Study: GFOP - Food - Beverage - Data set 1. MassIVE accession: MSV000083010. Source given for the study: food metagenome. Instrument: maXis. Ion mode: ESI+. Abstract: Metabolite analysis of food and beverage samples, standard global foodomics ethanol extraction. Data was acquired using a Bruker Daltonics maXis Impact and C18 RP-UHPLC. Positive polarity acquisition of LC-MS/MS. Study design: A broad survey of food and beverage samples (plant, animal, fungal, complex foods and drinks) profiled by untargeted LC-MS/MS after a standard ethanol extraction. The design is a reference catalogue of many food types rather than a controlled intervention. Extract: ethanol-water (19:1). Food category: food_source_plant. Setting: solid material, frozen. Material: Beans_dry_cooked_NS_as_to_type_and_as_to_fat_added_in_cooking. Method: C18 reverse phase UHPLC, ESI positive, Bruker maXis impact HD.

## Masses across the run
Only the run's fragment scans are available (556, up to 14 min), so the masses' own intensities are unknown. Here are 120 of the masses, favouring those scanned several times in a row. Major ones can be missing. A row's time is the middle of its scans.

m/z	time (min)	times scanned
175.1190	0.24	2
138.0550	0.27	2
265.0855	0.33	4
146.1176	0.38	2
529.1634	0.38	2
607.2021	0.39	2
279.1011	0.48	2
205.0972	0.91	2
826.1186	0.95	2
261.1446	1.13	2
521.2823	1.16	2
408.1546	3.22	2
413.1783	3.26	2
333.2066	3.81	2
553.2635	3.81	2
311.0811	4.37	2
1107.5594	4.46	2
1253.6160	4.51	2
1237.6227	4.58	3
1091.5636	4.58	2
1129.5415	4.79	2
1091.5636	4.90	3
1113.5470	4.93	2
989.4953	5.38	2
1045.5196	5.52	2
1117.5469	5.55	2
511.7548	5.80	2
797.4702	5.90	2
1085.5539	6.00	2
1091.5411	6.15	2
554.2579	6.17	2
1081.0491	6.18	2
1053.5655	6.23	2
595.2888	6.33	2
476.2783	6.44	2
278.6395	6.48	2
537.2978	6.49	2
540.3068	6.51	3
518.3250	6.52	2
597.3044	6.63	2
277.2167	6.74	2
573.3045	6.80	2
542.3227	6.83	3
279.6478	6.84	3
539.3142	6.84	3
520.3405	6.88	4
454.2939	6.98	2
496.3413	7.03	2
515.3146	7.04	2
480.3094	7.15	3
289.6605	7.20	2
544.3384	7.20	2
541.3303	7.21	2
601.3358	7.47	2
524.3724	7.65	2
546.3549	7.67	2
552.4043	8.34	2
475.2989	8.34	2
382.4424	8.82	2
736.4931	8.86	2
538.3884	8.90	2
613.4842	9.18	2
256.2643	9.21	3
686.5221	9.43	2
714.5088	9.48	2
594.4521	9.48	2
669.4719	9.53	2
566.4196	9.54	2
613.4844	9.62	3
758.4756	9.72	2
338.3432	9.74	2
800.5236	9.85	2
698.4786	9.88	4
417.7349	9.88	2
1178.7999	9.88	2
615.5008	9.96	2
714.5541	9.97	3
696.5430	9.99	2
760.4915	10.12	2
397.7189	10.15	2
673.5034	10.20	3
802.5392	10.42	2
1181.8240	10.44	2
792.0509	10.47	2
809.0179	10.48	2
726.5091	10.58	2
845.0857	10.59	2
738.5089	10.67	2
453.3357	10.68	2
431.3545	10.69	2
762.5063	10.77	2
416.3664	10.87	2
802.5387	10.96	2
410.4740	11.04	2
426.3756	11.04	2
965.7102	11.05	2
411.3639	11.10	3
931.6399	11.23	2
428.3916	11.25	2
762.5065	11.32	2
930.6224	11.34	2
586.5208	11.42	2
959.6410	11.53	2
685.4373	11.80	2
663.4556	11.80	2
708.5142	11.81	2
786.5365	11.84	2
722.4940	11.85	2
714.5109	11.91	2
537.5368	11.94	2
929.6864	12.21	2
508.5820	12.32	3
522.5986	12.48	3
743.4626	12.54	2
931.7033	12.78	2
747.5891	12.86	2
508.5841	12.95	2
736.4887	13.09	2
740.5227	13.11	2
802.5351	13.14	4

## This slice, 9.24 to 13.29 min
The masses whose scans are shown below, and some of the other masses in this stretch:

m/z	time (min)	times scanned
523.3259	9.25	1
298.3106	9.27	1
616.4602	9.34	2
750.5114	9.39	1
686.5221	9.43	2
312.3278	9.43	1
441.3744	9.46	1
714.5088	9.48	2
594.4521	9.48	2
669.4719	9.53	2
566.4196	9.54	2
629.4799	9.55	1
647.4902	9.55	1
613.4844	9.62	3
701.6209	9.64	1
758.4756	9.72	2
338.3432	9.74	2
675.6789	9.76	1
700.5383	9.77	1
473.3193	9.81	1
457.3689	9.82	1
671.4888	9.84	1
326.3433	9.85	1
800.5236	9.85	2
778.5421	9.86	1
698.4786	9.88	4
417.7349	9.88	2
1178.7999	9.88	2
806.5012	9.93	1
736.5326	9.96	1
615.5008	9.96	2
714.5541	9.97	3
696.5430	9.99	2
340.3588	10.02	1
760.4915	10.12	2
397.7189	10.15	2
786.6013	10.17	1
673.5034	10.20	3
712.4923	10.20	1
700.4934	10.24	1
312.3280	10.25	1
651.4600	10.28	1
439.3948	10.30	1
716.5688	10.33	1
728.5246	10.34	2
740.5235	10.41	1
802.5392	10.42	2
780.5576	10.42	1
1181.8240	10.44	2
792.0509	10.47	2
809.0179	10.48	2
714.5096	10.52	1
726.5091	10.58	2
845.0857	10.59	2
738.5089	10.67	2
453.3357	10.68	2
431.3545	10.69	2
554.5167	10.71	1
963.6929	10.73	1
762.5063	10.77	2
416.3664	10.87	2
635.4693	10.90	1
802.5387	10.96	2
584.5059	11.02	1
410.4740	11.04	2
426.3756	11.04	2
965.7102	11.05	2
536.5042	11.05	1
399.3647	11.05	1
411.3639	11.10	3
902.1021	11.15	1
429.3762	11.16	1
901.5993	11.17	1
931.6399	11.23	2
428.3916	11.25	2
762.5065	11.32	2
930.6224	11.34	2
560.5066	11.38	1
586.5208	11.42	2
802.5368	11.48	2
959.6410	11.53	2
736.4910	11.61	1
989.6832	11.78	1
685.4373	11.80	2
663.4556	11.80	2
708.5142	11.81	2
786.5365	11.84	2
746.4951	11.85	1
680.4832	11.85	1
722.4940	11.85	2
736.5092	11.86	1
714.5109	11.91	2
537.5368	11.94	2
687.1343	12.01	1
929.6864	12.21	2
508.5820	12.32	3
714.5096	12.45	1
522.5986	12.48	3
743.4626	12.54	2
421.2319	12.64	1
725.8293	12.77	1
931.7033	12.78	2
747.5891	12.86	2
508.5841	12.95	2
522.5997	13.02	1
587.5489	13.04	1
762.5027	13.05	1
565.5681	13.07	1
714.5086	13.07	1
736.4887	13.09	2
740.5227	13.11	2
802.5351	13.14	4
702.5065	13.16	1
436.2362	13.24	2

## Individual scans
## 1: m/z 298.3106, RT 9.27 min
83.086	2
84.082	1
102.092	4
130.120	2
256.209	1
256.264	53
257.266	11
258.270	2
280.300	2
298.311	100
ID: Likely formula C19H39NO ([M+H]+, ion C19H40NO+).
Fragment ions: m/z 102.092 C5H12NO+; m/z 256.264 C16H34NO+ (loss of C3H6); m/z 298.311 C19H40NO+ precursor

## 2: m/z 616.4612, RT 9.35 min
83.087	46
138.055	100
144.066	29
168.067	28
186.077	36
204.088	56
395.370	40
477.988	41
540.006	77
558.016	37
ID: Fragments with one fitting formula: 144.066 C6H10NO3+. No confident formula. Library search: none.

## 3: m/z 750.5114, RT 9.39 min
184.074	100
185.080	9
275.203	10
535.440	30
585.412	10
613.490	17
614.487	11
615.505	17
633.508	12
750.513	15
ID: [M+H]+ of PC 34:6, C42H72NO8P (rule-based lipid annotation).
Fragment ions: m/z 184.074 C5H15NO4P+; m/z 535.440 C33H59O5+; m/z 614.487 C39H67O3P+•; m/z 750.513 C42H73NO8P+ precursor

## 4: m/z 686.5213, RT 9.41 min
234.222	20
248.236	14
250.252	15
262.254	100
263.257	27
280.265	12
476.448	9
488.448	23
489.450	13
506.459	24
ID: Tentatively the lipid HexCer 32:2;O3 (C38H71NO9, [M+H]+).
Fragment ions: m/z 234.222 C16H28N+; m/z 262.254 C18H32N+; m/z 280.265 C18H34NO+; m/z 476.448 C31H58NO2+; m/z 488.448 C32H58NO2+; m/z 489.450 C36H57+; m/z 506.459 C32H60NO3+

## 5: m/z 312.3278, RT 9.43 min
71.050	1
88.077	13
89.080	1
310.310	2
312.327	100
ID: The ion is C20H42NO+. This scan alone may not settle the call.

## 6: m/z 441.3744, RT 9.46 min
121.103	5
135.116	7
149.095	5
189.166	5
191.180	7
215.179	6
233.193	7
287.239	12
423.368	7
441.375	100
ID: Best ion formula, uncertain: C30H49O2+. This scan alone may not settle the call.

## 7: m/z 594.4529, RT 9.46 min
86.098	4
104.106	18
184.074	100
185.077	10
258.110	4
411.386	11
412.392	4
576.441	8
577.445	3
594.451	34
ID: lysophosphatidylcholine; LPC 23:0; C31H64NO7P; [M+H]+.
Fragment ions: m/z 184.074 C5H15NO4P+; m/z 258.110 C8H21NO6P+; m/z 411.386 C26H51O3+; m/z 576.441 C31H63NO6P+ (loss of H2O); m/z 594.451 C31H65NO7P+ precursor

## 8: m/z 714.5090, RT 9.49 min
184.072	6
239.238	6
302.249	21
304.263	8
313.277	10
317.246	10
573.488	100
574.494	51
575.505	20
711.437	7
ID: The ion is C39H73NO8P+. Likely class: Glycerophospholipids.
Fragment ions: m/z 239.238 C16H31O+; m/z 302.249 C20H32NO+; m/z 304.263 C20H34NO+; m/z 573.488 C37H65O4+; m/z 575.505 C37H67O4+

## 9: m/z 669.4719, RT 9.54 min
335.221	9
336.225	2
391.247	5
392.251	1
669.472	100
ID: Best ion formula, uncertain: C39H66NaO7+.
Fragment ions: m/z 335.221 C18H32NaO4+; m/z 391.247 C21H36NaO5+; m/z 669.472 C39H66NaO7+ precursor

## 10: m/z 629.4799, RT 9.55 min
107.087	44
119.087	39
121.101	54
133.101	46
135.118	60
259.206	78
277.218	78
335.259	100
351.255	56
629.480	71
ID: Likely formula C39H64O6 ([M+H]+, ion C39H65O6+).
Fragment ions: m/z 121.101 C9H13+; m/z 135.118 C10H15+; m/z 259.206 C18H27O+; m/z 277.218 C18H29O2+; m/z 335.259 C21H35O3+; m/z 351.255 C21H35O4+; m/z 629.480 C39H65O6+ precursor

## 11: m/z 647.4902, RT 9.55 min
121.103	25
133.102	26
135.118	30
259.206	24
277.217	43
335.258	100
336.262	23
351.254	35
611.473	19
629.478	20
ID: Best ion formula, uncertain: C39H67O7+.
Fragment ions: m/z 121.103 C9H13+; m/z 133.102 C10H13+; m/z 259.206 C18H27O+; m/z 277.217 C18H29O2+; m/z 335.258 C21H35O3+; m/z 351.254 C21H35O4+; m/z 629.478 C39H65O6+ (loss of H2O)

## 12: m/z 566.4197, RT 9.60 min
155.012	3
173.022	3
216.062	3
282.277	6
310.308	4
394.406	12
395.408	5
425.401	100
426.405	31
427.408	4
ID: Best ion formula, uncertain: C34H57NNaO4+. This ion alone may not settle the call.
Fragment ions: m/z 394.406 C26H52NO+; m/z 425.401 C27H53O3+

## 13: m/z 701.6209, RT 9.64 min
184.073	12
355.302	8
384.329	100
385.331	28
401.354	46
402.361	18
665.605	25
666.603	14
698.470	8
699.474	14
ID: Best ion formula, uncertain: C44H81N2O4+.
Fragment ions: m/z 355.302 C25H39O+; m/z 384.329 C26H42NO+; m/z 401.354 C26H45N2O+; m/z 402.361 C23H48NO4+
Chance of each structure for C44H80N2O4 [M+H]+: 0.28 CCCCCCC(O)CCCCCCCCCCC(=O)NCc1cccc(CNC(=O)CCCCCCCCCCC(O)CCCCCC)c1; 0.17 CCCCCCC(O)CCCCCCCCCCC(=O)NCc1ccc(CNC(=O)CCCCCCCCCCC(O)CCCCCC)cc1; 0.03 CCCCCCCC(O)CCCCCCCCCC(=O)NCc1cccc(CNC(=O)CCCCCCCCCC(O)CCCCCCC)c1; 0.52 other

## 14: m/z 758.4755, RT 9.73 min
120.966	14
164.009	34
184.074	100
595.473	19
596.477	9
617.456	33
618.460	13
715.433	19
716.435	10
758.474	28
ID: The ion is C41H70NNaO8P+. Likely class: Glycerophospholipids.
Fragment ions: m/z 164.009 C2H8NNaO4P+; m/z 715.433 C39H65NaO8P+ (loss of C2H5N); m/z 758.474 C41H70NNaO8P+ precursor

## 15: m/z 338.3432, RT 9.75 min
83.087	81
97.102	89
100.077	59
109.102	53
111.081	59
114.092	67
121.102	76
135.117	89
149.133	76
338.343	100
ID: The ion is C22H44NO+. Likely class: Fatty Acyls.
Fragment ions: m/z 83.087 C6H11+; m/z 97.102 C7H13+; m/z 100.077 C5H10NO+; m/z 109.102 C8H13+; m/z 111.081 C7H11O+; m/z 114.092 C6H12NO+; m/z 121.102 C9H13+; m/z 135.117 C10H15+; m/z 149.133 C11H17+; m/z 338.343 C22H44NO+ precursor

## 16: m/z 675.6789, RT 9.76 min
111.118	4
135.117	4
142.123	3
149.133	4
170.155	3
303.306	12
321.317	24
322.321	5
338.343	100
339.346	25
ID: The ion is C44H87N2O2+. Likely class: Fatty Acyls.
Fragment ions: m/z 111.118 C8H15+; m/z 135.117 C10H15+; m/z 303.306 C22H39+; m/z 321.317 C22H41O+; m/z 338.343 C22H44NO+

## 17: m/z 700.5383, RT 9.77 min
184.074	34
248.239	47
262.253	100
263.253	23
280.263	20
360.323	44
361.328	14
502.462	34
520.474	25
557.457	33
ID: Neutral losses: C6H12O6 to 520.474. No confident formula. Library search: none.

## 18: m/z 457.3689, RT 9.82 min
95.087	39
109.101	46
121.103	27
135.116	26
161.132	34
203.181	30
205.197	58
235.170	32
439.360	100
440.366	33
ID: Likely formula C30H48O3 ([M+H]+, ion C30H49O3+).
Fragment ions: m/z 109.101 C8H13+; m/z 121.103 C9H13+; m/z 135.116 C10H15+; m/z 203.181 C15H23+; m/z 205.197 C15H25+; m/z 235.170 C15H23O2+; m/z 439.360 C30H47O2+ (loss of H2O)

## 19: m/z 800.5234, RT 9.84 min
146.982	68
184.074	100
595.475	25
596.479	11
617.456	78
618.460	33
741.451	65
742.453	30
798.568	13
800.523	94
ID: The ion is C44H76NNaO8P+. Likely class: Glycerophospholipids.
Fragment ions: m/z 146.982 C2H5NaO4P+; m/z 595.475 C39H63O4+; m/z 741.451 C41H67NaO8P+ (loss of C3H9N); m/z 800.523 C44H76NNaO8P+ precursor

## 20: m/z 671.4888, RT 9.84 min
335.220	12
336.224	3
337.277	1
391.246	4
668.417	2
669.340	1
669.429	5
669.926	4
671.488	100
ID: Best ion formula, uncertain: C39H68NaO7+.
Fragment ions: m/z 335.220 C18H32NaO4+; m/z 391.246 C21H36NaO5+; m/z 671.488 C39H68NaO7+ precursor

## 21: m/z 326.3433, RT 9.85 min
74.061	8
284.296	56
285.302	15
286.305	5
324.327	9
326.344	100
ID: The ion is C21H44NO+.
Fragment ions: m/z 74.061 C3H8NO+; m/z 284.296 C18H38NO+ (loss of C3H6); m/z 326.344 C21H44NO+ precursor
Chance of each structure for C21H43NO [M+H]+: 0.33 N-propyloctadecanamide, CCCCCCCCCCCCCCCCCC(=O)NCCC; 0.67 other

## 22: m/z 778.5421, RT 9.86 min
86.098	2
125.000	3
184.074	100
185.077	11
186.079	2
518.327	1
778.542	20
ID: Fragments are those of a phosphatidylcholine. Mass fits PC 36:6, C44H76NO8P, as [M+H]+.
Fragment ions: m/z 184.074 C5H15NO4P+; m/z 778.542 C44H77NO8P+ precursor

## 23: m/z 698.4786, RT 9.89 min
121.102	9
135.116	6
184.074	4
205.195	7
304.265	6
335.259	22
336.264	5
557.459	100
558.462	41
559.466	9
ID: Fragments are those of a phosphatidylethanolamine. Mass fits PE 33:4, C38H68NO8P, as [M+H]+. Only the total of carbons and double bonds is known.
Fragment ions: m/z 121.102 C9H13+; m/z 135.116 C10H15+; m/z 205.195 C15H25+; m/z 304.265 C20H34NO+; m/z 335.259 C21H35O3+; m/z 557.459 C36H61O4+

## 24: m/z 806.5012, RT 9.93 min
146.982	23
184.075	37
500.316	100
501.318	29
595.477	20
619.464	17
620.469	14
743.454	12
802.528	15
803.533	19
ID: Best ion formula, uncertain: C44H73NO10P+. This scan alone may not settle the call.
Fragment ions: m/z 184.075 C12H10NO+; m/z 500.316 C26H47NO6P+; m/z 743.454 C42H66NO8P+•

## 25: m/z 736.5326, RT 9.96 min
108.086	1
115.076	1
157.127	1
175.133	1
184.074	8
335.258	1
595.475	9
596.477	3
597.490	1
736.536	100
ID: Lipid: PC O-34:6 (C42H74NO7P, [M+H]+). Only the total of carbons and double bonds is known.
Fragment ions: m/z 115.076 C6H11O2+; m/z 175.133 C9H19O3+; m/z 184.074 C5H15NO4P+; m/z 335.258 C21H35O3+; m/z 595.475 C39H63O4+; m/z 736.536 C42H75NO7P+ precursor

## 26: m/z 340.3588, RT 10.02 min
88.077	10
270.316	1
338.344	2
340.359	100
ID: Likely formula C22H45NO ([M+H]+, ion C22H46NO+).
Fragment ions: m/z 88.077 C4H10NO+; m/z 270.316 C18H40N+ (loss of C4H6O); m/z 340.359 C22H46NO+ precursor
Chance of each structure for C22H45NO [M+H]+: 0.11 N-octadecylbutanamide, CCCCCCCCCCCCCCCCCCNC(=O)CCC; 0.06 4-octadecylmorpholine, CCCCCCCCCCCCCCCCCCN1CCOCC1; 0.03 2-methyl-N-octadecylpropanamide, CCCCCCCCCCCCCCCCCCNC(=O)C(C)C; 0.80 other

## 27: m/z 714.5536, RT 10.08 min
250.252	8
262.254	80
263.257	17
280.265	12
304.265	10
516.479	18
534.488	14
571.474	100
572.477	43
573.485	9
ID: Tentatively the lipid HexCer 34:2;O3 (C40H75NO9, [M+H]+).
Fragment ions: m/z 262.254 C18H32N+; m/z 280.265 C18H34NO+; m/z 304.265 C20H34NO+; m/z 516.479 C34H62NO2+; m/z 534.488 C34H64NO3+; m/z 571.474 C37H63O4+

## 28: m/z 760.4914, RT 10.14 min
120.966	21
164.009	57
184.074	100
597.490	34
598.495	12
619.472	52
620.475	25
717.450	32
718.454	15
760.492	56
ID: The ion is C41H72NNaO8P+.
Fragment ions: m/z 164.009 C2H8NNaO4P+; m/z 717.450 C39H67NaO8P+ (loss of C2H5N); m/z 760.492 C41H72NNaO8P+ precursor

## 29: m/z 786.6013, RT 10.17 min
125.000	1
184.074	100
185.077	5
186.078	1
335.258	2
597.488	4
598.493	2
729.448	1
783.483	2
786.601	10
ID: Lipid: PC 36:2 (C44H84NO8P, [M+H]+).
Fragment ions: m/z 184.074 C5H15NO4P+; m/z 786.601 C44H85NO8P+ precursor

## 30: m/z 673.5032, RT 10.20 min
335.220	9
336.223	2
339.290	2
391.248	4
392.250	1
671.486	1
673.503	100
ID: Likely formula C39H70O7 ([M+Na]+, ion C39H70NaO7+).
Fragment ions: m/z 335.220 C18H32NaO4+; m/z 339.290 C21H39O3+; m/z 673.503 C39H70NaO7+ precursor

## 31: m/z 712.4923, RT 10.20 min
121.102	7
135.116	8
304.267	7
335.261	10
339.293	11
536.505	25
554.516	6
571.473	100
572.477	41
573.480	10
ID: PE 34:4, C39H70NO8P, [M+H]+; phosphatidylethanolamine by its class-specific fragments.
Fragment ions: m/z 121.102 C9H13+; m/z 335.261 C21H35O3+; m/z 339.293 C24H37N+•; m/z 536.505 C34H66NO3+; m/z 554.516 C34H68NO4+; m/z 571.473 C37H63O4+

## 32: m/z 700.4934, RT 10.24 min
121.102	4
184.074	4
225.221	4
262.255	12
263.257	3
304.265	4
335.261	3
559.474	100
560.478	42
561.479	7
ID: phosphatidylethanolamine; PE 33:3; C38H70NO8P; [M+H]+. Sum composition; the individual chains are not resolved.
Fragment ions: m/z 225.221 C15H29O+; m/z 262.255 C18H32N+; m/z 559.474 C36H63O4+

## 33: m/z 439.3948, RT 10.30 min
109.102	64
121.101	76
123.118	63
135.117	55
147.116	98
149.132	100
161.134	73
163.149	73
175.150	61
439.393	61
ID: The ion is C31H51O+. Likely class: Prenol lipids.
Fragment ions: m/z 109.102 C8H13+; m/z 121.101 C9H13+; m/z 123.118 C9H15+; m/z 135.117 C10H15+; m/z 149.132 C11H17+; m/z 163.149 C12H19+; m/z 439.393 C31H51O+ precursor

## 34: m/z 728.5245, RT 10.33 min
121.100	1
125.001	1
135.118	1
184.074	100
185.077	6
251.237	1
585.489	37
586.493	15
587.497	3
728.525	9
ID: [M+H]+ of PC 32:3, C40H74NO8P (rule-based lipid annotation).
Fragment ions: m/z 184.074 C5H15NO4P+; m/z 585.489 C38H65O4+; m/z 728.525 C40H75NO8P+ precursor

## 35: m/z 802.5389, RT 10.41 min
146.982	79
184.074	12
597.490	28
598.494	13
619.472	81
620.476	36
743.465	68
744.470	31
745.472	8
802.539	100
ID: The ion is C44H78NNaO8P+. Likely class: Glycerophospholipids.
Fragment ions: m/z 146.982 C2H5NaO4P+; m/z 743.465 C41H69NaO8P+ (loss of C3H9N); m/z 802.539 C44H78NNaO8P+ precursor

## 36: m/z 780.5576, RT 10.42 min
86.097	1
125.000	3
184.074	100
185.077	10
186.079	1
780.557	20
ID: Lipid: PC 36:5 (C44H78NO8P, [M+H]+).
Fragment ions: m/z 184.074 C5H15NO4P+; m/z 780.557 C44H79NO8P+ precursor

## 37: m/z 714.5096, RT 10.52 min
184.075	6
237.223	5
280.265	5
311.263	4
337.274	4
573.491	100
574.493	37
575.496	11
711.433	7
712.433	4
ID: The ion is C39H73NO8P+. Likely class: Glycerophospholipids.
Fragment ions: m/z 237.223 C16H29O+; m/z 280.265 C18H34NO+; m/z 337.274 C21H37O3+; m/z 573.491 C37H65O4+

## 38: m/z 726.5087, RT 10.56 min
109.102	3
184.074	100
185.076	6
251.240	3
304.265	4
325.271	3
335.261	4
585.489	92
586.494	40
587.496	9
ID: The ion is C40H73NO8P+. Likely class: Glycerophospholipids.
Fragment ions: m/z 184.074 C5H15NO4P+; m/z 585.489 C38H65O4+

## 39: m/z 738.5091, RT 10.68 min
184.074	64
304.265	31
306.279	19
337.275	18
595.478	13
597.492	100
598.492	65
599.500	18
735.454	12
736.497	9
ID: The ion is C41H73NO8P+. Likely class: Glycerophospholipids.
Fragment ions: m/z 184.074 C5H15NO4P+; m/z 304.265 C20H34NO+; m/z 306.279 C20H36NO+; m/z 337.275 C21H37O3+; m/z 597.492 C39H65O4+

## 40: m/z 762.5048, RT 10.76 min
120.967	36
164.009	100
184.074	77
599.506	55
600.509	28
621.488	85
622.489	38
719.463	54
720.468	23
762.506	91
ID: The ion is C41H74NNaO8P+. Likely class: Glycerophospholipids.
Fragment ions: m/z 164.009 C2H8NNaO4P+; m/z 719.463 C39H69NaO8P+ (loss of C2H5N); m/z 762.506 C41H74NNaO8P+ precursor

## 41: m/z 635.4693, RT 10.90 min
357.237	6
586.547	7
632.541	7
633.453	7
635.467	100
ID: Best ion formula, uncertain: C39H64NaO5+. This scan alone may not settle the call.

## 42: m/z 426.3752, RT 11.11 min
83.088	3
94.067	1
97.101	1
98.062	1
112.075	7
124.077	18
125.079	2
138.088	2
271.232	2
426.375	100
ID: [M+H]+ of C29H47NO; best candidate, uncertain: CCC(C=CC(C)C1CCC2C3CCC4=CC(=NO)CCC4(C)C3CCC12C)C(C)C. Likely class: Steroids and steroid derivatives.
Fragment ions: m/z 97.101 C7H13+; m/z 112.075 C6H10NO+; m/z 124.077 C7H10NO+; m/z 426.375 C29H48NO+ precursor
Chance of each structure for C29H47NO [M+H]+: 0.53 CCC(C=CC(C)C1CCC2C3CCC4=CC(=NO)CCC4(C)C3CCC12C)C(C)C; 0.47 other

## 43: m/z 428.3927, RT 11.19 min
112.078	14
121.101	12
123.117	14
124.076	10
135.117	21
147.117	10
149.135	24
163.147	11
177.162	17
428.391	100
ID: Fragments with one fitting formula: 147.117 C11H15+, 135.117 C10H15+, 123.117 C9H15+, 121.101 C9H13+. No confident formula. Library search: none.

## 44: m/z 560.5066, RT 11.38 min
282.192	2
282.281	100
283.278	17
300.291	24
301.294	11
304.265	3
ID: Best ion formula, uncertain: C36H66NO3+.
Fragment ions: m/z 282.281 C18H36NO+; m/z 300.291 C18H38NO2+
Chance of each structure for C36H65NO3 [M+H]+: 0.12 CCC=CCC=CCC=CCCCCCCCC(=O)OCCNC(=O)CCCCCCCCCCCCCCC (in silico); 0.88 other

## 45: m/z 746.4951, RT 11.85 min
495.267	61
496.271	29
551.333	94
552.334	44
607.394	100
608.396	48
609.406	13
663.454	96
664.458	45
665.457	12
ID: No confident formula. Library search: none.

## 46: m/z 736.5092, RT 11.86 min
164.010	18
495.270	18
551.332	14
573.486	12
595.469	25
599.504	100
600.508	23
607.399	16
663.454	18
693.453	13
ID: Best ion formula, uncertain: C38H75NO10P+. This scan alone may not settle the call.
Fragment ions: m/z 595.469 C32H68O7P+; m/z 607.399 C31H60O9P+

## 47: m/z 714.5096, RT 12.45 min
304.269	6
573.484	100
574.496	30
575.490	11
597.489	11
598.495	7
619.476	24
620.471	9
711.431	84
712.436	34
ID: Likely formula C39H72NO8P ([M+H]+, ion C39H73NO8P+). This scan alone may not settle the call.
Fragment ions: m/z 574.496 C33H69NO4P+; m/z 619.476 C37H66NO4P+•

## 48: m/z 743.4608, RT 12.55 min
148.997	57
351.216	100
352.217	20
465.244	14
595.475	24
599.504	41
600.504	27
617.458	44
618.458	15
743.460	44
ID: Likely formula C41H69O8P ([M+Na]+, ion C41H69NaO8P+). Likely class: Glycerophospholipids.
Fragment ions: m/z 148.997 C2H7NaO4P+; m/z 465.244 C25H38O6P+; m/z 595.475 C39H63O4+; m/z 743.460 C41H69NaO8P+ precursor

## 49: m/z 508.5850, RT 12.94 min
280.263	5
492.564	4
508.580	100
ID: The ion is C35H74N+. This scan alone may not settle the call.

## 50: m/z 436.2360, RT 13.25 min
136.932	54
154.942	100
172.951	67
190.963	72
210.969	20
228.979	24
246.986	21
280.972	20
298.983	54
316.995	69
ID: No confident formula. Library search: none.

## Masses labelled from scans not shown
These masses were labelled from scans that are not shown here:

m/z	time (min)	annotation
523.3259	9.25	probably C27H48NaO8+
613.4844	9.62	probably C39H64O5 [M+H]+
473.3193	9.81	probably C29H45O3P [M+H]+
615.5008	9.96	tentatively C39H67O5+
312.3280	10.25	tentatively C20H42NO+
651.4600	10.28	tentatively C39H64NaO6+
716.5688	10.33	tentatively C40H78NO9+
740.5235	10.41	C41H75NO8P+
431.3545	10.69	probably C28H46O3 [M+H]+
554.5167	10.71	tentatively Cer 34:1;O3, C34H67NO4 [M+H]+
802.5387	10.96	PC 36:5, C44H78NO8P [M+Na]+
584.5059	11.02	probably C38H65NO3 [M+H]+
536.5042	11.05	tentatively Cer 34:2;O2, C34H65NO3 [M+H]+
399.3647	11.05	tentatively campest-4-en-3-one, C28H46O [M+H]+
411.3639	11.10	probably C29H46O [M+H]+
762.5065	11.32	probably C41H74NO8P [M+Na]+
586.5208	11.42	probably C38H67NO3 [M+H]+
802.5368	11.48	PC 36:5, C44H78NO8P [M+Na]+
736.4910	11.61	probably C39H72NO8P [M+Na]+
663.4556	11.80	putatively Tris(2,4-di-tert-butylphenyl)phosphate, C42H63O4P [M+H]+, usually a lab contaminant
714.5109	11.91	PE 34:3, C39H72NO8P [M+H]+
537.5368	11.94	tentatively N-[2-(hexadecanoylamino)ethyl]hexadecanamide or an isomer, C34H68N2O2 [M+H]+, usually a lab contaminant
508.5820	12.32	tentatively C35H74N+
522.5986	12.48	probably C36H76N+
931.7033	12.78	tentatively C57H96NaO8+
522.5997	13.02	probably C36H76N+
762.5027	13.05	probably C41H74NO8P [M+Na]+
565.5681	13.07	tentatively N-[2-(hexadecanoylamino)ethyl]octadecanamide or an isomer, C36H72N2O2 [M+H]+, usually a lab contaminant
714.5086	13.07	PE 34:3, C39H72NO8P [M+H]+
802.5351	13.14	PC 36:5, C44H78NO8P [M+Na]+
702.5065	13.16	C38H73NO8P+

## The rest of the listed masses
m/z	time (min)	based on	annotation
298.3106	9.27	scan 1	probably C19H39NO [M+H]+
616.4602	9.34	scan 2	unknown
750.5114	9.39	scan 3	PC 34:6, C42H72NO8P [M+H]+
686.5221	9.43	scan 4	tentatively HexCer 32:2;O3, C38H71NO9 [M+H]+
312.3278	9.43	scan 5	probably C20H42NO+
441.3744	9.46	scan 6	tentatively C30H49O2+
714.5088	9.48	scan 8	C39H73NO8P+
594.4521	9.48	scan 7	LPC 23:0, C31H64NO7P [M+H]+
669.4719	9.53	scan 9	tentatively C39H66NaO7+
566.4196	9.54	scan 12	tentatively C34H57NNaO4+
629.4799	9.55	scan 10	probably C39H64O6 [M+H]+
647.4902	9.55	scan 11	tentatively C39H67O7+
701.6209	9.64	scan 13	tentatively C44H81N2O4+
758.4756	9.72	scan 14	C41H70NNaO8P+
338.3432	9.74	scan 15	C22H44NO+
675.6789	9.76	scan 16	C44H87N2O2+
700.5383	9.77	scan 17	unknown
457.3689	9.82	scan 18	probably C30H48O3 [M+H]+
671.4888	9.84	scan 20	tentatively C39H68NaO7+
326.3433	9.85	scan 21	C21H44NO+
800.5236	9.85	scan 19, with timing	probably [M+Na]+ of the molecule that gives 778.5421 (PC 36:6)
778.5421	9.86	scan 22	PC 36:6, C44H76NO8P [M+H]+
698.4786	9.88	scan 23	PE 33:4, C38H68NO8P [M+H]+
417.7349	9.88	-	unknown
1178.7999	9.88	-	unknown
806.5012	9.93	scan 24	tentatively C44H73NO10P+
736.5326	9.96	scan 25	PC O-34:6, C42H74NO7P [M+H]+
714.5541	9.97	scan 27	tentatively HexCer 34:2;O3, C40H75NO9 [M+H]+
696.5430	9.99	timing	probably [M+H-H2O]+ of the molecule that gives 714.5541 (tentatively HexCer 34:2;O3)
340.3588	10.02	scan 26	probably C22H45NO [M+H]+
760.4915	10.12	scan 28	C41H72NNaO8P+
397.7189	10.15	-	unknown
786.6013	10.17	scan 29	PC 36:2, C44H84NO8P [M+H]+
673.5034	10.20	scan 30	probably C39H70O7 [M+Na]+
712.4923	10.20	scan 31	PE 34:4, C39H70NO8P [M+H]+
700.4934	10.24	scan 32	PE 33:3, C38H70NO8P [M+H]+
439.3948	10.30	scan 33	C31H51O+
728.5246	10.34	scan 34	PC 32:3, C40H74NO8P [M+H]+
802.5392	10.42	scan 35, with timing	probably [M+Na]+ of the molecule that gives 780.5576 (PC 36:5)
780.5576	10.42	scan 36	PC 36:5, C44H78NO8P [M+H]+
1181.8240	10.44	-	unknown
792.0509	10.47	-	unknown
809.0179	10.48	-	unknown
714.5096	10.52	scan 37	C39H73NO8P+
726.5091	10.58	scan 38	C40H73NO8P+
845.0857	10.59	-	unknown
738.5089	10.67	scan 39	C41H73NO8P+
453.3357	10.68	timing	probably [M+Na]+ of the molecule that gives 431.3545 (C28H46O3)
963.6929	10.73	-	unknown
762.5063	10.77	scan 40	C41H74NNaO8P+
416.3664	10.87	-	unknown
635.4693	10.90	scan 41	tentatively C39H64NaO5+
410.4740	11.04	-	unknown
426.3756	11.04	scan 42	tentatively CCC(C=CC(C)C1CCC2C3CCC4=CC(=NO)CCC4(C)C3CCC12C)C(C)C, C29H47NO [M+H]+
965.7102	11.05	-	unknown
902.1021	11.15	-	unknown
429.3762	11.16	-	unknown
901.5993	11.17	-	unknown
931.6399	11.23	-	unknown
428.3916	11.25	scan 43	unknown
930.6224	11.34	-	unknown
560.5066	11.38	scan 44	tentatively C36H66NO3+
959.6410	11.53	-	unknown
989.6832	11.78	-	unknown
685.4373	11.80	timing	probably [M+Na]+ of the molecule that gives 663.4556 (putatively Tris(2,4-di-tert-butylphenyl)phosphate), usually a lab contaminant
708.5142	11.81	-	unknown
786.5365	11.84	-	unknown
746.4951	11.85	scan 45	unknown
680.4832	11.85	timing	probably [M+NH4]+ of the molecule that gives 663.4556 (putatively Tris(2,4-di-tert-butylphenyl)phosphate), usually a lab contaminant
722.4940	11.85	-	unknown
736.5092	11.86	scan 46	tentatively C38H75NO10P+
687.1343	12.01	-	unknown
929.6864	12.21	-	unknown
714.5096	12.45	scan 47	probably C39H72NO8P [M+H]+
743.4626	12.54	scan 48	probably C41H69O8P [M+Na]+
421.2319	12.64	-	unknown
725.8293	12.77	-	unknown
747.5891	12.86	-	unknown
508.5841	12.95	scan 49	probably C35H74N+
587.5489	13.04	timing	probably [M+Na]+ of the molecule that gives 565.5681 (tentatively N-[2-(hexadecanoylamino)ethyl]octadecanamide or an isomer), usually a lab contaminant
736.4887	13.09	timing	probably [M+Na]+ of the molecule that gives 714.5086 (PE 34:3)
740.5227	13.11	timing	probably [M+H]+ of the molecule that gives 762.5027 (C41H74NO8P)
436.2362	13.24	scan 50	unknown

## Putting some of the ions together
- At 9.86 min, 2 masses probably come from one molecule, PC 36:6 (C44H76NO8P): 778.5421 [M+H]+ and 800.5236 [M+Na]+.
- At 9.97 min, 2 masses probably come from one molecule, tentatively HexCer 34:2;O3 (C40H75NO9): 714.5541 [M+H]+ and 696.5430 [M+H-H2O]+.
- At 10.42 min, 2 masses probably come from one molecule, PC 36:5 (C44H78NO8P): 780.5576 [M+H]+ and 802.5392 [M+Na]+.
- At 10.69 min, 2 masses probably come from one molecule, C28H46O3: 431.3545 [M+H]+ and 453.3357 [M+Na]+.
- At 11.80 min, 3 masses probably come from one molecule, putatively Tris(2,4-di-tert-butylphenyl)phosphate (C42H63O4P), usually a lab contaminant: 663.4556 [M+H]+, 685.4373 [M+Na]+ and 680.4832 [M+NH4]+.
- At 13.05 min, 2 masses probably come from one molecule, C41H74NO8P: 762.5027 [M+Na]+ and 740.5227 [M+H]+.
- At 13.07 min, 2 masses probably come from one molecule, tentatively N-[2-(hexadecanoylamino)ethyl]octadecanamide or an isomer (C36H72N2O2), usually a lab contaminant: 565.5681 [M+H]+ and 587.5489 [M+Na]+.
- At 13.07 min, 2 masses probably come from one molecule, PE 34:3 (C39H72NO8P): 714.5086 [M+H]+ and 736.4887 [M+Na]+.